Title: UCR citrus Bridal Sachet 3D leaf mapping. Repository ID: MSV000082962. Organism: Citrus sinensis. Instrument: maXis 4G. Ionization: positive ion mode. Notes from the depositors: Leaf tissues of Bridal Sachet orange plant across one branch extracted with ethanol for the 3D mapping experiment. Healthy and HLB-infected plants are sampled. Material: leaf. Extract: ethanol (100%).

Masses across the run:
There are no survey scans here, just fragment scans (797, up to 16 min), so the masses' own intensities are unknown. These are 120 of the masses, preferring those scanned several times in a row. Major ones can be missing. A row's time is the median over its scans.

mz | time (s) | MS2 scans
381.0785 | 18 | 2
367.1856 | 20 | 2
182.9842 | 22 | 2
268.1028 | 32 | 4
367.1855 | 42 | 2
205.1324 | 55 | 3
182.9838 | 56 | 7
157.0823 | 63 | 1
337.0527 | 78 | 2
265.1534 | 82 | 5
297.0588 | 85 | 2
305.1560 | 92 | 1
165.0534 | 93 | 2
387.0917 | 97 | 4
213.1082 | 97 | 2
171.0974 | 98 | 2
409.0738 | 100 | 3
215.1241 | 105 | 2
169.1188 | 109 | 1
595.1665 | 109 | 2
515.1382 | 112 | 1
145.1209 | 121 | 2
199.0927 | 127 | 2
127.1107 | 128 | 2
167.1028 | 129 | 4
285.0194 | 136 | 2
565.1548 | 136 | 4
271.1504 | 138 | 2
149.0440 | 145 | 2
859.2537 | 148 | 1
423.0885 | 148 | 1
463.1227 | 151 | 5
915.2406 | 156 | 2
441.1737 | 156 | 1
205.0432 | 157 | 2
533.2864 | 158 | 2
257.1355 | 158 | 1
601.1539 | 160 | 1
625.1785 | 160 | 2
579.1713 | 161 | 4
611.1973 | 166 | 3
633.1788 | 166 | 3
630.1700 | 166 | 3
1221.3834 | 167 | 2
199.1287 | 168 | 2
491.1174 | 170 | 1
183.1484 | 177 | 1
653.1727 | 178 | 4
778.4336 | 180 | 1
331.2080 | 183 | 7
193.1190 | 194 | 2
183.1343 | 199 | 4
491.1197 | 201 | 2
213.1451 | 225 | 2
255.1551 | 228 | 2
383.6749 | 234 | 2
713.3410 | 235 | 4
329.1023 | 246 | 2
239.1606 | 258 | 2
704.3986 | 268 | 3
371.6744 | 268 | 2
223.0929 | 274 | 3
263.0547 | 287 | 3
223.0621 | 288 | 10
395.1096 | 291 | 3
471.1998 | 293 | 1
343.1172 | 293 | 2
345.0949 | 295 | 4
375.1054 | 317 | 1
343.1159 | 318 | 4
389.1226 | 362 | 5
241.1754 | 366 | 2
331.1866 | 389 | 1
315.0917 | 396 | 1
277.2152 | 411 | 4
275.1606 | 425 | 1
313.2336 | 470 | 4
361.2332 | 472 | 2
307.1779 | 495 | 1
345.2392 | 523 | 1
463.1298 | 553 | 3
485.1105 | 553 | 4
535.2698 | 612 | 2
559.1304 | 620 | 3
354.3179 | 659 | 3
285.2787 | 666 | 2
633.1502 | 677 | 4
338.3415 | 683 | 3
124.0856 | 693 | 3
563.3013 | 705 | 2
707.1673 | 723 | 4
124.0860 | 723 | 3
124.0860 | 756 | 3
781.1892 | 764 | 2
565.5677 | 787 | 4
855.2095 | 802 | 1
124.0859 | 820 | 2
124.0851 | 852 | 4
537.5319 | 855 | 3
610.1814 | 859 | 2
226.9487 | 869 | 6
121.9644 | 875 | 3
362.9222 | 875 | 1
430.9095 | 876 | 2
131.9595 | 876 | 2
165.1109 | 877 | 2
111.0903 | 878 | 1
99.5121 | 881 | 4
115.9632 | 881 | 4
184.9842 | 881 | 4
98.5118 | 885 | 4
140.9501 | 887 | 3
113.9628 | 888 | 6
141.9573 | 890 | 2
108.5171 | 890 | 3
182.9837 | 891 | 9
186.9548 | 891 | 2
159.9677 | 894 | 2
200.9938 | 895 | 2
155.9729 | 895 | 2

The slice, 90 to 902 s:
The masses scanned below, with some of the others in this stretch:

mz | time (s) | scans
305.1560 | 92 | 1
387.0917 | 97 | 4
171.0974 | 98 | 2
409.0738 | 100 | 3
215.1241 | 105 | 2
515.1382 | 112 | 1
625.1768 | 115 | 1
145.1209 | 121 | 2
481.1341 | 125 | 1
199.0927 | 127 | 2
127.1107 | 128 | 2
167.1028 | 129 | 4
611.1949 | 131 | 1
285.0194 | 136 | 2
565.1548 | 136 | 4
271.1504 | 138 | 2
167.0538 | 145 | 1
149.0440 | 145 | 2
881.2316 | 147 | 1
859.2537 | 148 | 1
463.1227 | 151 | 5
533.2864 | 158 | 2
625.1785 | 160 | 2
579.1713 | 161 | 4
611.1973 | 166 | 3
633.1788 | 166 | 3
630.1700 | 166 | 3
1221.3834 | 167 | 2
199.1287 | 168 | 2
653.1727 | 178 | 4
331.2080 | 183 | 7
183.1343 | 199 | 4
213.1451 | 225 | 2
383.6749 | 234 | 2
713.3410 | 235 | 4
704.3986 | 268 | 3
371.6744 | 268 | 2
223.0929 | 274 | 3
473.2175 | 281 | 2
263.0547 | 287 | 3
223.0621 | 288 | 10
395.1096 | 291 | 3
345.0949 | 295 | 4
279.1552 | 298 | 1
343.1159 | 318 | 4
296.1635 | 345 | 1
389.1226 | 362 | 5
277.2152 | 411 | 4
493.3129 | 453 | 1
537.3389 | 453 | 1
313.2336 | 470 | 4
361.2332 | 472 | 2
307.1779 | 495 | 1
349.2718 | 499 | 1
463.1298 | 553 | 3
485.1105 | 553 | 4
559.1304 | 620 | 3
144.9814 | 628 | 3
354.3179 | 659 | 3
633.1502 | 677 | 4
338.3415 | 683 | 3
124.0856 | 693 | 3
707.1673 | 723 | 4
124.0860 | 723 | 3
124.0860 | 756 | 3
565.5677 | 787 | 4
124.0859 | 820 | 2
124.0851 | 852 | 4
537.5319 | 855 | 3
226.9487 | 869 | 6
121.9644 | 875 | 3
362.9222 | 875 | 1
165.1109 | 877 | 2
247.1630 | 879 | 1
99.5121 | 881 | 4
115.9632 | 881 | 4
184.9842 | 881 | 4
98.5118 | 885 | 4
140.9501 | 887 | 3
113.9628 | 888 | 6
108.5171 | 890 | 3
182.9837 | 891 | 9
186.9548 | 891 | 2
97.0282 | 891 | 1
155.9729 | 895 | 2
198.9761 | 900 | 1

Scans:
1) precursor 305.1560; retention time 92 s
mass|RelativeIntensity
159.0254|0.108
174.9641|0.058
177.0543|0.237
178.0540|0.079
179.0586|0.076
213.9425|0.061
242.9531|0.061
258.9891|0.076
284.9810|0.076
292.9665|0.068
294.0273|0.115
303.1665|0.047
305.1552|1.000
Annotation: Best ion formula, uncertain: C12H26NaO7+. Another ion of the same compound would help confirm this.

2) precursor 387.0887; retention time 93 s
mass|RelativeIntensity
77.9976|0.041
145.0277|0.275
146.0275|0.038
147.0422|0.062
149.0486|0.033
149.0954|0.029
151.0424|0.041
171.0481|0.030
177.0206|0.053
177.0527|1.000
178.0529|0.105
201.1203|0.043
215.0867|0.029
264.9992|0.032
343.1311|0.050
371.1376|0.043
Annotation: Ion C16H19O11+, likely [M+H]+ of C16H18O11; structure open. A better scan would help confirm this. (p = 0.90).
Fragment ions: 177.0527 C10H9O3+; 147.0422 C9H7O2+; 145.0277 C9H5O2+
Ranked candidates for C16H18O11 [M+H]+: O-Feruloylgalactaric acid, COc1cc(C=CC(=O)OC(C(=O)O)C(O)C(O)C(O)C(=O)O)ccc1O 23%; none of these 77%

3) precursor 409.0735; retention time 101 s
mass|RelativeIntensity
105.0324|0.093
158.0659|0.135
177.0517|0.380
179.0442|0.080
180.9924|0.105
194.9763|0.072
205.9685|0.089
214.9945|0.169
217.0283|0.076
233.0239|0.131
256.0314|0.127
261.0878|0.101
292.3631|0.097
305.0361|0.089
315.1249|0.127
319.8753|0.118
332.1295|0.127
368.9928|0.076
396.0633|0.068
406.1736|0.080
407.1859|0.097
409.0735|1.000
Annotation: Elutes with scan 2, and the two masses fit one molecule, C16H18O11, as [M+H]+ there and [M+Na]+ here. So this ion is probably C16H18NaO11+.

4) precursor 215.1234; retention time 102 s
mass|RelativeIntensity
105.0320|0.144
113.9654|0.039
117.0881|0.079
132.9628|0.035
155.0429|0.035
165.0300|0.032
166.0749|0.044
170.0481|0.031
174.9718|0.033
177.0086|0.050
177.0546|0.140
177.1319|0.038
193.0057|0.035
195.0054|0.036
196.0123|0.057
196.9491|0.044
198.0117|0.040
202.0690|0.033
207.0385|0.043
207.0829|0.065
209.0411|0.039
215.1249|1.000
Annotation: Best ion formula, uncertain: C9H20NaO4+. Another ion of the same compound would help confirm this.

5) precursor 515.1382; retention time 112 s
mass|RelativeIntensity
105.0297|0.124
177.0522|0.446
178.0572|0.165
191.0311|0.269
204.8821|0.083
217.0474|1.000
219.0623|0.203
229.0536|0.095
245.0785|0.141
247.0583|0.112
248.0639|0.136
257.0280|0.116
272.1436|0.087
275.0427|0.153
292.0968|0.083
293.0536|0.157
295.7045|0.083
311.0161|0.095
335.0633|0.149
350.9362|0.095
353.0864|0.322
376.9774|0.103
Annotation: The ion is C22H27O14+. A better scan would help confirm this. (p = 0.91).
Fragment ions: 353.0864 C16H17O9+; 257.0280 C10H9O8+; 247.0583 C13H11O5+; 245.0785 C14H13O4+; 229.0536 C6H13O9+; 219.0623 C12H11O4+; 217.0474 C12H9O4+

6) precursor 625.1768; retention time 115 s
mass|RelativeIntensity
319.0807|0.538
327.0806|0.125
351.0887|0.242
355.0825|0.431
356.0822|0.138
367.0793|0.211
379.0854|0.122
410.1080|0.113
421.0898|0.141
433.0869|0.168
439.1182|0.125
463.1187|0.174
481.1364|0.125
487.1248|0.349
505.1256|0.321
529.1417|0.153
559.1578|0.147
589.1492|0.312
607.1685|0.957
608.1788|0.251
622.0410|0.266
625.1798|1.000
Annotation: Best ion formula, uncertain: C28H33O16+. (p = 0.80).
Fragment ions: 625.1798 C28H33O16+ (precursor); 607.1685 C28H31O15+; 589.1492 C28H29O14+; 481.1364 C22H25O12+; 463.1187 C22H23O11+; 439.1182 C20H23O11+; 379.0854 C14H19O12+; 367.0793 C20H15O7+; 351.0887 C13H19O11+; 319.0807 C16H15O7+

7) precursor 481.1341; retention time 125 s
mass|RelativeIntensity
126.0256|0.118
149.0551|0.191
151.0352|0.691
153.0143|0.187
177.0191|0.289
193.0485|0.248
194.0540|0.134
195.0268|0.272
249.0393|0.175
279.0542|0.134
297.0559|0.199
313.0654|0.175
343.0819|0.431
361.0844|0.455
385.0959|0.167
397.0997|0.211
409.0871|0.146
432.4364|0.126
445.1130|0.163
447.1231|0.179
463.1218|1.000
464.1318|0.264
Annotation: Best ion formula, uncertain: C22H25O12+. Another ion of the same compound would help confirm this. (p = 0.58).
Fragment ions: 463.1218 C22H23O11+; 445.1130 C22H21O10+; 409.0871 C22H17O8+; 343.0819 C18H15O7+; 249.0393 C12H9O6+; 195.0268 C9H7O5+; 193.0485 C10H9O4+; 177.0191 C9H5O4+

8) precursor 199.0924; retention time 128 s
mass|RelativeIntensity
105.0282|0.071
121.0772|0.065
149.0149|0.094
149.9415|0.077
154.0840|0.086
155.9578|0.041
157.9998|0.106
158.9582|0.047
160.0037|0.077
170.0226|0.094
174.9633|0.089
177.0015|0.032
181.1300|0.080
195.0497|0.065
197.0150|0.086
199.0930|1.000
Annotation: Best ion formula, uncertain: C8H16NaO4+. Another ion of the same compound would help confirm this.

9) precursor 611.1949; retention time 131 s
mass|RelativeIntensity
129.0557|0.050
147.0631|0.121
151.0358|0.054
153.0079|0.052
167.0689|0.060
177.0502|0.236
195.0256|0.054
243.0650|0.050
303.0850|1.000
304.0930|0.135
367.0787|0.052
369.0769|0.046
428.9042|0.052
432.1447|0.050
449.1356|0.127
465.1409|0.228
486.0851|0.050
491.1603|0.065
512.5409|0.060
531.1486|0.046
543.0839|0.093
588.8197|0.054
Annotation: Ion C28H35O15+, likely [M+H]+ of C28H34O15; structure open. (p = 0.81). Likely class: Flavonoids.
Fragment ions: 531.1486 C26H27O12+; 465.1409 C22H25O11+; 369.0769 C16H17O10+; 303.0850 C16H15O6+; 243.0650 C14H11O4+; 167.0689 C9H11O3+; 147.0631 C6H11O4+; 129.0557 C6H9O3+
Ranked candidates for C28H34O15 [M+H]+: Hesperidin, COc1ccc(C2CC(=O)c3c(O)cc(OC4OC(COC5OC(C)C(O)C(O)C5O)C(O)C(O)C4O)cc3O2)cc1O 26%; COc1ccc(C=CC(=O)c2c(O)cc(OC3OC(CO)C(O)C(O)C3OC3OC(C)C(O)C(O)C3O)cc2O)cc1O 4%; COc1cc(O)cc(C2CC(=O)c3c(O)cc(OC4OC(CO)C(O)C(O)C4OC4OC(C)C(O)C(O)C4O)cc3O2)c1 3%; Clematin, COc1cc(C2CC(=O)c3c(O)cc(OC4OC(COC5OC(C)C(O)C(O)C5O)C(O)C(O)C4O)cc3O2)ccc1O 3%; Neohesperidin, COc1ccc(C2CC(=O)c3c(O)cc(OC4OC(CO)C(O)C(O)C4OC4OC(C)C(O)C(O)C4O)cc3O2)cc1O 3%; none of these 61%

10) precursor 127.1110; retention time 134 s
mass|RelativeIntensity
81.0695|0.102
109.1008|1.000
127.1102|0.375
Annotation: The ion is C8H15O+. A better scan would help confirm this. (p = 0.96).
Fragment ions: 127.1102 C8H15O+ (precursor); 109.1008 C8H13+; 81.0695 C6H9+

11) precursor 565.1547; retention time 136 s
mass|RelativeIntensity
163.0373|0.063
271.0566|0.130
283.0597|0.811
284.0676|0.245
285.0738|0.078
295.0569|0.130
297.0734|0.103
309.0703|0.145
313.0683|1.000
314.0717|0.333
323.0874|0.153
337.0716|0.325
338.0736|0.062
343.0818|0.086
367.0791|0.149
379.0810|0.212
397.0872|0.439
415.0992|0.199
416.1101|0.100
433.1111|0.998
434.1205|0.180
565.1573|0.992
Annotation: Ion C26H29O14+, likely [M+H]+ of C26H28O14; structure open. (p = 0.98). Likely class: Flavonoids.
Fragment ions: 565.1573 C26H29O14+ (precursor); 433.1111 C21H21O10+; 415.0992 C21H19O9+; 397.0872 C21H17O8+; 367.0791 C20H15O7+; 343.0818 C18H15O7+; 337.0716 C19H13O6+; 323.0874 C19H15O5+; 313.0683 C17H13O6+; 297.0734 C17H13O5+; 295.0569 C17H11O5+; 283.0597 C16H11O5+; 271.0566 C15H11O5+; 163.0373 C9H7O3+
Ranked candidates for C26H28O14 [M+H]+: Isovitexin 2''-O-arabinoside, O=c1cc(-c2ccc(O)cc2)oc2cc(O)c(C3OC(CO)C(O)C(O)C3OC3OCC(O)C(O)C3O)c(O)c12 10%; O=c1cc(-c2ccc(O)cc2)oc2c(C3OC(CO)C(O)C(O)C3OC3OCC(O)C(O)C3O)c(O)cc(O)c12 6%; O=c1cc(-c2ccc(O)cc2)oc2c(C3OC(CO)C(O)C(O)C3OC3OC(CO)C(O)C3O)c(O)cc(O)c12 4%; none of these 80%

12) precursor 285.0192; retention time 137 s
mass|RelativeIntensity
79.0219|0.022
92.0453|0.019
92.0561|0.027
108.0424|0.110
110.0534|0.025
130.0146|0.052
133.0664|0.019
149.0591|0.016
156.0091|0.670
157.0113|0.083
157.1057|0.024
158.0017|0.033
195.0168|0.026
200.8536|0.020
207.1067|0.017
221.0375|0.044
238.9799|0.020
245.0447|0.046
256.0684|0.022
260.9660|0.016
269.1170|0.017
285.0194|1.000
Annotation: Tentatively Sulfachloropyridazine, Nc1ccc(S(=O)(=O)Nc2ccc(Cl)nn2)cc1 (C10H9ClN4O2S, [M+H]+). (p = 0.63).
Fragment ions: 285.0194 C10H10ClN4O2S+ (precursor); 221.0375 C10H9N2O2S+; 158.0017 C4H4N3O2S+; 130.0146 C4H5ClN3+
Ranked candidates for C10H9ClN4O2S [M+H]+: Sulfachloropyridazine, Nc1ccc(S(=O)(=O)Nc2ccc(Cl)nn2)cc1 63%; none of these 37%

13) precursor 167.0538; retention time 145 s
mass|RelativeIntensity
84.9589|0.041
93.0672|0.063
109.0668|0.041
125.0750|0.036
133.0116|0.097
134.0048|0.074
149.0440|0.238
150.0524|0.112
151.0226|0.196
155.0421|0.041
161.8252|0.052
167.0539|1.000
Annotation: Best ion formula, uncertain: C5H11O6+. A better scan would help confirm this. (p = 0.77).
Fragment ions: 167.0539 C5H11O6+ (precursor); 151.0226 C4H7O6+; 149.0440 C5H9O5+; 133.0116 C4H5O5+

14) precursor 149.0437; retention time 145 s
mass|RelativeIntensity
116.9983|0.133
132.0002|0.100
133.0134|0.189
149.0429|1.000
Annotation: Best ion formula, uncertain: C5H9O5+. A better scan would help confirm this.

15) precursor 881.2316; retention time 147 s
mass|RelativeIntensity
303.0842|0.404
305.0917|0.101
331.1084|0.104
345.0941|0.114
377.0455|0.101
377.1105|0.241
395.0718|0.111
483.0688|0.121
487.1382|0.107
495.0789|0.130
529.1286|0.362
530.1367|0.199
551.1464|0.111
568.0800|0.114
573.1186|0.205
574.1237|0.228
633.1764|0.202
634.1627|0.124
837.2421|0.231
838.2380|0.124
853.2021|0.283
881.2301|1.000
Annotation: Best ion formula, uncertain: C37H46NaO23+. Another ion of the same compound would help confirm this. (p = 0.79).
Fragment ions: 881.2301 C37H46NaO23+ (precursor); 853.2021 C35H42NaO23+; 837.2421 C36H46NaO21+; 377.1105 C24H18NaO3+; 305.0917 C21H14NaO+

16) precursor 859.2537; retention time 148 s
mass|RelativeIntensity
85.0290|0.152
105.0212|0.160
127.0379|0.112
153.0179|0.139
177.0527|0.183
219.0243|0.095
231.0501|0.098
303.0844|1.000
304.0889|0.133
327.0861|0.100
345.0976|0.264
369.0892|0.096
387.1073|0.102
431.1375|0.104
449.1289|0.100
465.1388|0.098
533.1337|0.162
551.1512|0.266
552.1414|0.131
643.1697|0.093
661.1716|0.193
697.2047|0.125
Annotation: Best ion formula, uncertain: C37H47O23+. A better scan would help confirm this. (p = 0.81).
Fragment ions: 661.1716 C31H33O16+; 643.1697 C24H35O20+; 533.1337 C18H29O18+; 387.1073 C20H19O8+; 345.0976 C18H17O7+; 327.0861 C18H15O6+; 303.0844 C16H15O6+; 231.0501 C9H11O7+; 177.0527 C10H9O3+; 153.0179 C7H5O4+; 127.0379 C6H7O3+; 85.0290 C4H5O2+

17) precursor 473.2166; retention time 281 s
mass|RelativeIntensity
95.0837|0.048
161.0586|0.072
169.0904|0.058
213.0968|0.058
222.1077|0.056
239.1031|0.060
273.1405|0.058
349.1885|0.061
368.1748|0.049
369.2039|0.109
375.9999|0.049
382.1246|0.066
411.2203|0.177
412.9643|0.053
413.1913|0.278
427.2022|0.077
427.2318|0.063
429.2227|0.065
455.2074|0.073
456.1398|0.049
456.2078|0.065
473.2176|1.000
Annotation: Best ion formula, uncertain: C26H33O8+.

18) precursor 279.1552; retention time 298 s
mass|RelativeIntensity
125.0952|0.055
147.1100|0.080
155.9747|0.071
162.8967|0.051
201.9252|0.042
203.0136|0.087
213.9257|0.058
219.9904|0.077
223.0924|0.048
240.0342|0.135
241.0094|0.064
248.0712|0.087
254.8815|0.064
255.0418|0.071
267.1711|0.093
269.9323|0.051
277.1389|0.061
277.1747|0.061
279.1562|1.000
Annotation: Best ion formula, uncertain: C14H24NaO4+. Another ion of the same compound would help confirm this.

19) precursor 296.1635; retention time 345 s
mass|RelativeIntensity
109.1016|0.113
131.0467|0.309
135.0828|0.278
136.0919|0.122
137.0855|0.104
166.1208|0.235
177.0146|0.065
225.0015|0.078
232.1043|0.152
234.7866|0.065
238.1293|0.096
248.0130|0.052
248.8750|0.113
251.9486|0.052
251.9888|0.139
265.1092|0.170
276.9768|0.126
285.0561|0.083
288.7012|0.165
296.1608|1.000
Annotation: Best ion formula, uncertain: C19H22NO2+. A better scan would help confirm this.

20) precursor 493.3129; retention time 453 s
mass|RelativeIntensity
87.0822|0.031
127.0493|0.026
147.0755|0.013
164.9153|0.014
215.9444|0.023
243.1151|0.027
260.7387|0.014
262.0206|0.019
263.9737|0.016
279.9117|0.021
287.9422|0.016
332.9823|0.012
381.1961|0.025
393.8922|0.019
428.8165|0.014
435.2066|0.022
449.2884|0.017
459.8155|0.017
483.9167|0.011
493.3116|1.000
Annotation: The ion is C26H46NaO7+. Another ion of the same compound would help confirm this.

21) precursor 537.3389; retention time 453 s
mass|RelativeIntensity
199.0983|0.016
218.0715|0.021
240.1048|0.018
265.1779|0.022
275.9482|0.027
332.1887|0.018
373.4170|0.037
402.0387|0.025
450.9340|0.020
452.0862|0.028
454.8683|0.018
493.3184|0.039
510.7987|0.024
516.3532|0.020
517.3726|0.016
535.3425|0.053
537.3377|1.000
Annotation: Best ion formula, uncertain: C28H50NaO8+. Another ion of the same compound would help confirm this.

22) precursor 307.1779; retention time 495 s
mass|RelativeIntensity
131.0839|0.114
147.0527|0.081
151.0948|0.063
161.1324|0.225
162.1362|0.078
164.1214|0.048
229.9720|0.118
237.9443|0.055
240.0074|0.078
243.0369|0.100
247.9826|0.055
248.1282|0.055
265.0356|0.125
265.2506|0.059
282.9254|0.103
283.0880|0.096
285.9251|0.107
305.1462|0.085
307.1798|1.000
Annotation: Best ion formula, uncertain: C20H23N2O+.

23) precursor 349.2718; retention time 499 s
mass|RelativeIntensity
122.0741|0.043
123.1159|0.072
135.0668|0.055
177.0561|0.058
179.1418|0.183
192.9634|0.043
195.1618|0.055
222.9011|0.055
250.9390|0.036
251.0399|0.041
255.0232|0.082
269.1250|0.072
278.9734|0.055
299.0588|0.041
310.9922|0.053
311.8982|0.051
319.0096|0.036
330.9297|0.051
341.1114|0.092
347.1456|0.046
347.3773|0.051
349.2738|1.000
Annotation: The ion is C22H37O3+. A better scan would help confirm this.

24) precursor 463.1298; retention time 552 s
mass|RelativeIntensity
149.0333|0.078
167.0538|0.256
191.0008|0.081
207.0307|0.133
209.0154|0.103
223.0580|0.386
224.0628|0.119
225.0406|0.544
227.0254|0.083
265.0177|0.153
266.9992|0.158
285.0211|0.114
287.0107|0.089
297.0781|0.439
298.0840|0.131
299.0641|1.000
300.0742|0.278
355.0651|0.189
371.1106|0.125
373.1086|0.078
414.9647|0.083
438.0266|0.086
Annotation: Reads as siloxane background ion. (p = 0.54)

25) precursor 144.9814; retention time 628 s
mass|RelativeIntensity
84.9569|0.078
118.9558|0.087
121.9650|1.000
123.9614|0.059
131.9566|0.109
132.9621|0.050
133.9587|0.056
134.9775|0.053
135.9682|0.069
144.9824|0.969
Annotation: Best ion formula, uncertain: C2H7ClO3P+. A better scan would help confirm this. Some main peaks are unassigned, so the spectrum may be mixed.

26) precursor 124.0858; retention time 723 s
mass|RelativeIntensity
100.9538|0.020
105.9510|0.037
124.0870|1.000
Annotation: The ion is C6H10N3+. A better scan would help confirm this.

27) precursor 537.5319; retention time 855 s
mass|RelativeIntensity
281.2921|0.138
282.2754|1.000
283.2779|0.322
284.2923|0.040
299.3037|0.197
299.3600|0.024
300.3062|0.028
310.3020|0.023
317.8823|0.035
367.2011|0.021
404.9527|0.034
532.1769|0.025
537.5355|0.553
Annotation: Tentatively N-[2-(hexadecanoylamino)ethyl]hexadecanamide, CCCCCCCCCCCCCCCC(=O)NCCNC(=O)CCCCCCCCCCCCCCC or a related isomer (C34H68N2O2, [M+H]+). A better scan would help confirm this. (p = 0.59).
Fragment ions: 537.5355 C34H69N2O2+ (precursor); 299.3037 C18H39N2O+; 284.2923 C18H38NO+; 282.2754 C18H36NO+; 281.2921 C18H37N2+

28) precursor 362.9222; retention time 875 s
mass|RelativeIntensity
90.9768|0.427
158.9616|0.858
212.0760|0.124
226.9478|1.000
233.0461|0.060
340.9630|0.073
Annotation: Reads as inorganic or metal-containing ion. (p = 0.80)

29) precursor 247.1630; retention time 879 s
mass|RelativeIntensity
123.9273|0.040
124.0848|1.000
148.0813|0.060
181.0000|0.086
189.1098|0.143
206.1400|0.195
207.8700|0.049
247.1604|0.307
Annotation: Best ion formula, uncertain: C11H23N2O4+. A better scan would help confirm this.

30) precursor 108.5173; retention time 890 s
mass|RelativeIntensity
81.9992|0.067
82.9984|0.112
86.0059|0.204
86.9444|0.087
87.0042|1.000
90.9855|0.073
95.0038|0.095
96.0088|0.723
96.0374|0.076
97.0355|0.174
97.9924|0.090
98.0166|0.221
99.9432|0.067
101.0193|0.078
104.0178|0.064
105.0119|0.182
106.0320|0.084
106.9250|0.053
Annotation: Reads as inorganic or metal-containing ion. A better scan would help confirm this. (p = 0.75)

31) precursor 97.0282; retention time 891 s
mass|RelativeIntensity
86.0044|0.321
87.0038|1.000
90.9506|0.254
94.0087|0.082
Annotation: Best ion formula, uncertain: C5H5O2+. A better scan would help confirm this. Some main peaks are unassigned, so the spectrum may be mixed.

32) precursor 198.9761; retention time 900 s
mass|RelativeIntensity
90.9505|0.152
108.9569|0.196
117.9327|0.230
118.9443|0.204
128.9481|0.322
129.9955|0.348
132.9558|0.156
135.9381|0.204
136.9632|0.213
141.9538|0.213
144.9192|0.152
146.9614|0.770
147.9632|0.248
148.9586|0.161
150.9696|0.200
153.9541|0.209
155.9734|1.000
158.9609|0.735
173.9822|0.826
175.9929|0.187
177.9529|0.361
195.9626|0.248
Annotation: Precursor loses CH3NO to 153.9541.

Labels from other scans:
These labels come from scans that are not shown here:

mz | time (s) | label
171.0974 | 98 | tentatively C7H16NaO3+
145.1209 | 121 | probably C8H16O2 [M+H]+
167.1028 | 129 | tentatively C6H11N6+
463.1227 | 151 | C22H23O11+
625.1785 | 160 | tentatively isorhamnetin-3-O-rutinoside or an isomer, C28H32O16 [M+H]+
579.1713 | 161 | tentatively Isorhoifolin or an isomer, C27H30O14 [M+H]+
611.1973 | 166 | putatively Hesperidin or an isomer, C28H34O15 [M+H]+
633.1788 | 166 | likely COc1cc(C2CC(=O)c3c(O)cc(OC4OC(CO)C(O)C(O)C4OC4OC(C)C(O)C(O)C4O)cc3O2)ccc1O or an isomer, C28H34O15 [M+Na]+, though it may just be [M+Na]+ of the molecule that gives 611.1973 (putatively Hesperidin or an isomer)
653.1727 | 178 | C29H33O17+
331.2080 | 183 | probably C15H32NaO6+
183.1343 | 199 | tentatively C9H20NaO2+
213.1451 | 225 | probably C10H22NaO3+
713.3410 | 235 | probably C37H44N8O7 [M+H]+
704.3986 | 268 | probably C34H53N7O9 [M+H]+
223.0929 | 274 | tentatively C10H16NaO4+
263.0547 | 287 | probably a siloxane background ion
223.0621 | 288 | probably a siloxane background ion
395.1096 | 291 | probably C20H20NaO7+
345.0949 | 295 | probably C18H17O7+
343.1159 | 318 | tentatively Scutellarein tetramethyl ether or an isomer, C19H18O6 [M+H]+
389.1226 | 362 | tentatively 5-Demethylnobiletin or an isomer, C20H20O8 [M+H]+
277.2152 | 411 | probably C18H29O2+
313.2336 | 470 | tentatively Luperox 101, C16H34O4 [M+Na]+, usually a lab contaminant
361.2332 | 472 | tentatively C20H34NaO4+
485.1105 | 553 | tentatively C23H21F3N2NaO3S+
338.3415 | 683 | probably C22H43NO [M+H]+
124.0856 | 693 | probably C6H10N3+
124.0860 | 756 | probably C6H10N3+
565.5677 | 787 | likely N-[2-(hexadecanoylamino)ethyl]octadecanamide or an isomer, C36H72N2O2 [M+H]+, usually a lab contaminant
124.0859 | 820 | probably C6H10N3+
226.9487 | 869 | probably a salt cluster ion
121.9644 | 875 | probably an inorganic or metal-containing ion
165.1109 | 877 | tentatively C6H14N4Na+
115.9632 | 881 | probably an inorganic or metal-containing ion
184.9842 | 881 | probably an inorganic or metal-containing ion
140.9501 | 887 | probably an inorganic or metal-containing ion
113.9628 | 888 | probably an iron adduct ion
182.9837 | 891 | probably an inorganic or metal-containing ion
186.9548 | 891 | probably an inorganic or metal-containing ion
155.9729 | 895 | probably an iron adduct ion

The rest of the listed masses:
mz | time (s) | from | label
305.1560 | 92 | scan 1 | tentatively C12H26NaO7+
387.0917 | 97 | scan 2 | probably C16H18O11 [M+H]+
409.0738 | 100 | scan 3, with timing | probably [M+Na]+ of the molecule that gives 387.0917 (C16H18O11)
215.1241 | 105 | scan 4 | tentatively C9H20NaO4+
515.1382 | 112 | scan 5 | probably C22H27O14+
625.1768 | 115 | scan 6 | tentatively C28H33O16+
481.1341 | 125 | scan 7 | tentatively C22H25O12+
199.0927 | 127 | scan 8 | tentatively C8H16NaO4+
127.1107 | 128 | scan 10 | probably C8H15O+
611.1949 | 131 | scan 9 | probably C28H34O15 [M+H]+
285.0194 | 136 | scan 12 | tentatively Sulfachloropyridazine, C10H9ClN4O2S [M+H]+, often an added standard
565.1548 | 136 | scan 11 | probably C26H28O14 [M+H]+
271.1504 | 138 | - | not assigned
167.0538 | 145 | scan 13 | tentatively C5H11O6+
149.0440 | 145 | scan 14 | tentatively C5H9O5+
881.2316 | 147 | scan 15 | tentatively C37H46NaO23+
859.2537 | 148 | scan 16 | tentatively C37H47O23+
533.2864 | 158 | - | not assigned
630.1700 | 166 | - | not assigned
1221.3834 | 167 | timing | probably [2M+H]+ of the molecule that gives 611.1973 (putatively Hesperidin or an isomer)
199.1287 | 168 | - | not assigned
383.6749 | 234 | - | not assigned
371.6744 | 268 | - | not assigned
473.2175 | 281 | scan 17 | tentatively C26H33O8+
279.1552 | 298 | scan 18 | tentatively C14H24NaO4+
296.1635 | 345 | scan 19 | tentatively C19H22NO2+
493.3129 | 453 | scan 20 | probably C26H46NaO7+
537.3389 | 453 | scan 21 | tentatively C28H50NaO8+
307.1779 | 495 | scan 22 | tentatively C20H23N2O+
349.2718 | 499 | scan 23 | probably C22H37O3+
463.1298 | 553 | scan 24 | probably a siloxane background ion
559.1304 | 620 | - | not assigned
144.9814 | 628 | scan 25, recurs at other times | tentatively C2H7ClO3P+ (the spectrum may be mixed) (perhaps background, or a peak's tail)
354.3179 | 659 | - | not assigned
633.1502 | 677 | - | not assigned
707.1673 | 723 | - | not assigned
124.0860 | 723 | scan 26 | probably C6H10N3+
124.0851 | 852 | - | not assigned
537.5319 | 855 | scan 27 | tentatively N-[2-(hexadecanoylamino)ethyl]hexadecanamide or an isomer, C34H68N2O2 [M+H]+, usually a lab contaminant
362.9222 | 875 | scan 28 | probably an inorganic or metal-containing ion
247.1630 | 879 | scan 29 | tentatively C11H23N2O4+
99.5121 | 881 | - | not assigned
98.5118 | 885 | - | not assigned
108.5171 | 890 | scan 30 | probably an inorganic or metal-containing ion
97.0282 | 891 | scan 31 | tentatively C5H5O2+ (the spectrum may be mixed)
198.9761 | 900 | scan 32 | not assigned

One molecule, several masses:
- At 97 s, 2 masses probably come from one molecule, C16H18O11: 387.0917 [M+H]+ and 409.0738 [M+Na]+.
- At 166 s, 2 masses probably come from one molecule, putatively Hesperidin or an isomer (C28H34O15): 611.1973 [M+H]+ and 1221.3834 [2M+H]+.